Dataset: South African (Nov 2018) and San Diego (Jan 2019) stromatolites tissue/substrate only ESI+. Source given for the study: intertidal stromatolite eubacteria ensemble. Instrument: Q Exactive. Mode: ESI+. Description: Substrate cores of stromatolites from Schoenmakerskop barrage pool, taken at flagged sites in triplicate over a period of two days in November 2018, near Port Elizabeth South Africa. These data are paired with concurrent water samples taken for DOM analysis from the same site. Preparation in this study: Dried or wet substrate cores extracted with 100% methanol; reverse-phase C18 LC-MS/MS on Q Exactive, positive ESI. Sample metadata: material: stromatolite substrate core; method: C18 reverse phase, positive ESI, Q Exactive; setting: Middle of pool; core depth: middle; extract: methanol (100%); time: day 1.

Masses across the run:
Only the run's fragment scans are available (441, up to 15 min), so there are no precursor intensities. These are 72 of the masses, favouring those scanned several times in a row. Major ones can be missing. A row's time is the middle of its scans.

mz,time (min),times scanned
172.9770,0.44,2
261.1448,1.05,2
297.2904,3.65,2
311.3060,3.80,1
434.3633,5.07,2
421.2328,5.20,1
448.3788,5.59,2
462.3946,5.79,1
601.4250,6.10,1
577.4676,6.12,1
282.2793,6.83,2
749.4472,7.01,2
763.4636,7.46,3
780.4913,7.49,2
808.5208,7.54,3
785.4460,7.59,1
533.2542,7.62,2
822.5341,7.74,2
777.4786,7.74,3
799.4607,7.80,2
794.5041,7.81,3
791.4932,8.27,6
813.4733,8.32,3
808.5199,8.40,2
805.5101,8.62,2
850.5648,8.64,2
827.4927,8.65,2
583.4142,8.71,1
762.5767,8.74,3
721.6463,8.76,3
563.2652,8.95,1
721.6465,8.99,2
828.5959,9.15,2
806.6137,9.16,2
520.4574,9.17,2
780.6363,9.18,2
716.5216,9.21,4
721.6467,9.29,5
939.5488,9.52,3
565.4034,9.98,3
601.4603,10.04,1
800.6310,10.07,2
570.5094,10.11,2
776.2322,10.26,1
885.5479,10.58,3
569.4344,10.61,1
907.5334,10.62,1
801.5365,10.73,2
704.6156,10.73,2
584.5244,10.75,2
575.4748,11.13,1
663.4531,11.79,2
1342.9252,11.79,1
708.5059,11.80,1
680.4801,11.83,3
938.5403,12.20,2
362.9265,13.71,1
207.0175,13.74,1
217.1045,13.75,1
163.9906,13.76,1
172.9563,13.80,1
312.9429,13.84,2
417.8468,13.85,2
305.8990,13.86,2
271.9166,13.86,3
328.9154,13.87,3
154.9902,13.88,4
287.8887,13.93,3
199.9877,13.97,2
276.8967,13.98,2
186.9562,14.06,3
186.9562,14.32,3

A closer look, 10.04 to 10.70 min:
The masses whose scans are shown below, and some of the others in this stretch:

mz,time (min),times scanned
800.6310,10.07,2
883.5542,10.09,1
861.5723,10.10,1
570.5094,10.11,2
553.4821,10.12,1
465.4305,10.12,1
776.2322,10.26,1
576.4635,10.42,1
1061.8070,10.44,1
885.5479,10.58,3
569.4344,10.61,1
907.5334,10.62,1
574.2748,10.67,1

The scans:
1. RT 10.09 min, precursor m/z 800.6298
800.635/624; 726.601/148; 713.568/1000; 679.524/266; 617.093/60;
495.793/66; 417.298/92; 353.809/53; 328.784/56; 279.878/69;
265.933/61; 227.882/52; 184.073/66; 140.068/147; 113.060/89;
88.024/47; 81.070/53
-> Low-mass fragments fit 113.060 C6H9O2+, 81.070 C6H9+.

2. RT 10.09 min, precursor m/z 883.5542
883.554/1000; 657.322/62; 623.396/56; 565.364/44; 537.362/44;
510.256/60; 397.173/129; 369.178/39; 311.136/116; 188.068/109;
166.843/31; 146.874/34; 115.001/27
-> Likely formula C50H76N4O8 ([M+Na]+, ion C50H76N4NaO8+). Another ion of the same compound would help confirm this.
Annotated peaks:
188.068 C9H11NNaO2+
510.256 C26H37N3NaO6+
537.362 C26H50N4NaO6+
883.554 precursor

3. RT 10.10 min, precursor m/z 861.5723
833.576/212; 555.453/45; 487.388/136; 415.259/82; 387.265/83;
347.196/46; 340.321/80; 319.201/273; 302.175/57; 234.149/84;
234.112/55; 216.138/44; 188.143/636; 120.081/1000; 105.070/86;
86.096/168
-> Elutes with scan 2, and together they fit one molecule, C50H76N4O8, as [M+Na]+ there and [M+H]+ here. That would make the ion C50H77N4O8+.
Annotated peaks:
86.096 C5H12N+
105.070 C8H9+
120.081 C8H10N+
188.143 C13H18N+
216.138 C14H18NO+
234.112 C13H16NO3+
234.149 C14H20NO2+
302.175 C18H24NO3+
319.201 C18H27N2O3+
340.321 C21H42NO2+
347.196 C19H27N2O4+
387.265 C23H35N2O3+
415.259 C24H35N2O4+
487.388 C30H51N2O3+
555.453 C35H59N2O3+
833.576 C49H77N4O7+

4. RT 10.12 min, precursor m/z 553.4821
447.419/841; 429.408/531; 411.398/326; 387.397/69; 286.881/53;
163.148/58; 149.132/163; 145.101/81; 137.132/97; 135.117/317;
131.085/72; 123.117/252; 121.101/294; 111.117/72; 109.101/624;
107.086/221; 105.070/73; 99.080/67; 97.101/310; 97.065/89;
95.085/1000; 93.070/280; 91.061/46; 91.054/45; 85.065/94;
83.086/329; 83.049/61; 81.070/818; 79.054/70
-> Formula candidates: C34H65O5+ 0.76. If right, neutral C34H64O5, [M+H]+. If C34H65O5+: fragments: 447.419 C30H55O2+, 387.397 C28H51+, 163.148 C12H19+, 149.132 C11H17+, 145.101 C11H13+, 137.132 C10H17+, 135.117 C10H15+, 131.085 C10H11+, 123.117 C9H15+, 121.101 C9H13+, 111.117 C8H15+, 109.101 C8H13+, 107.086 C8H11+, 105.070 C8H9+, 99.080 C6H11O+, 97.101 C7H13+, 97.065 C6H9O+, 95.085 C7H11+, 93.070 C7H9+, 91.054 C7H7+, 85.065 C5H9O+, 83.086 C6H11+, 83.049 C5H7O+, 81.070 C6H9+, 79.054 C6H7+.

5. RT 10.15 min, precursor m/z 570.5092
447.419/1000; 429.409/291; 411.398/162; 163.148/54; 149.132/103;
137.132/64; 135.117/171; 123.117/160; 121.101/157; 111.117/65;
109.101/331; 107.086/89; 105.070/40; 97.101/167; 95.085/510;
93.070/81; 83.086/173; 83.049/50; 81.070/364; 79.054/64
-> Tentative composition C34H68NO5+. Another ion of the same compound would help confirm this.
Annotated peaks:
79.054 C6H7+
81.070 C6H9+
83.049 C5H7O+
83.086 C6H11+
93.070 C7H9+
95.085 C7H11+
97.101 C7H13+
105.070 C8H9+
107.086 C8H11+
109.101 C8H13+
111.117 C8H15+
121.101 C9H13+
123.117 C9H15+
135.117 C10H15+
137.132 C10H17+
149.132 C11H17+
163.148 C12H19+

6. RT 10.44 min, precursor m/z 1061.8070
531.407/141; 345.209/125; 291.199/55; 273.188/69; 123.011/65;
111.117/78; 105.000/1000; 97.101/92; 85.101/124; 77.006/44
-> Tentative composition C60H117O10S2+.
Annotated peaks:
77.006 C2H5OS+
85.101 C6H13+
97.101 C7H13+
105.000 C3H5O2S+
111.117 C8H15+
123.011 C3H7O3S+
273.188 C15H29O2S+
291.199 C15H31O3S+
345.209 C18H33O4S+

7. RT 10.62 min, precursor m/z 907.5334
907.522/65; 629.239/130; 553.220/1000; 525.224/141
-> Tentative composition C55H72N4NaO6+.
Annotated peaks:
553.220 C33H30N4NaO3+

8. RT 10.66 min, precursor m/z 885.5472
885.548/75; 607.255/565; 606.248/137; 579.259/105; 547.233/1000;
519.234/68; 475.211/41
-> [M+H]+ of C55H72N4O6; a weak lead is Pheophytin-b, C=Cc1c(C)c2cc3nc(c4c5[nH]c(cc6nc(cc1[nH]2)C(C=O)=C6CC)c(C)c5C(=O)C4C(=O)OC)C(CCC(=O)OCC=C(C)CCCC(C)CCCC(C)CCCC(C)C)C3C or something close to it.
Annotated peaks:
547.233 C33H31N4O4+
579.259 C34H35N4O5+
606.248 C35H34N4O6+•
607.255 C35H35N4O6+
885.548 precursor

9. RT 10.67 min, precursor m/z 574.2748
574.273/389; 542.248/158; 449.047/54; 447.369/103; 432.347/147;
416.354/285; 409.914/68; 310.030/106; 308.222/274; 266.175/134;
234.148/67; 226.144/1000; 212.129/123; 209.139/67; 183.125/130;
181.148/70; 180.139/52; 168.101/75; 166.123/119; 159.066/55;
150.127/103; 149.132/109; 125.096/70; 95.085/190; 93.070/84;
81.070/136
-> Mass differences fit CH4O to 542.248. Low-mass fragments fit 150.127 C10H16N+, 149.132 C11H17+, 125.096 C8H13O+, 95.085 C7H11+, 93.070 C7H9+, 81.070 C6H9+.

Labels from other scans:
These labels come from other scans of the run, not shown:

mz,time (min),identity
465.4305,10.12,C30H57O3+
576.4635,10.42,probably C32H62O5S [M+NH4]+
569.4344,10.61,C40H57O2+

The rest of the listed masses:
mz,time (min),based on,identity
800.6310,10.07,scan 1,unknown
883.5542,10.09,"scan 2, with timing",probably [M+Na]+ of the molecule that gives 861.5723 (C50H76N4O8)
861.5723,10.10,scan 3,probably C50H76N4O8 [M+H]+
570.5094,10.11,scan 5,tentatively C34H68NO5+
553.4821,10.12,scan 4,unknown
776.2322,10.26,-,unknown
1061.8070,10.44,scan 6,tentatively C60H117O10S2+
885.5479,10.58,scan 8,"tentatively Pheophytin-b or an isomer, C55H72N4O6 [M+H]+"
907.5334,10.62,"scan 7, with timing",probably [M+Na]+ of the molecule that gives 885.5479 (tentatively Pheophytin-b or an isomer)
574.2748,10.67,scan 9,unknown

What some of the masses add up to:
- At 10.10 min, 2 masses probably come from one molecule, C50H76N4O8: 861.5723 [M+H]+ and 883.5542 [M+Na]+.
- At 10.58 min, 2 masses probably come from one molecule, tentatively Pheophytin-b or an isomer (C55H72N4O6): 885.5479 [M+H]+ and 907.5334 [M+Na]+.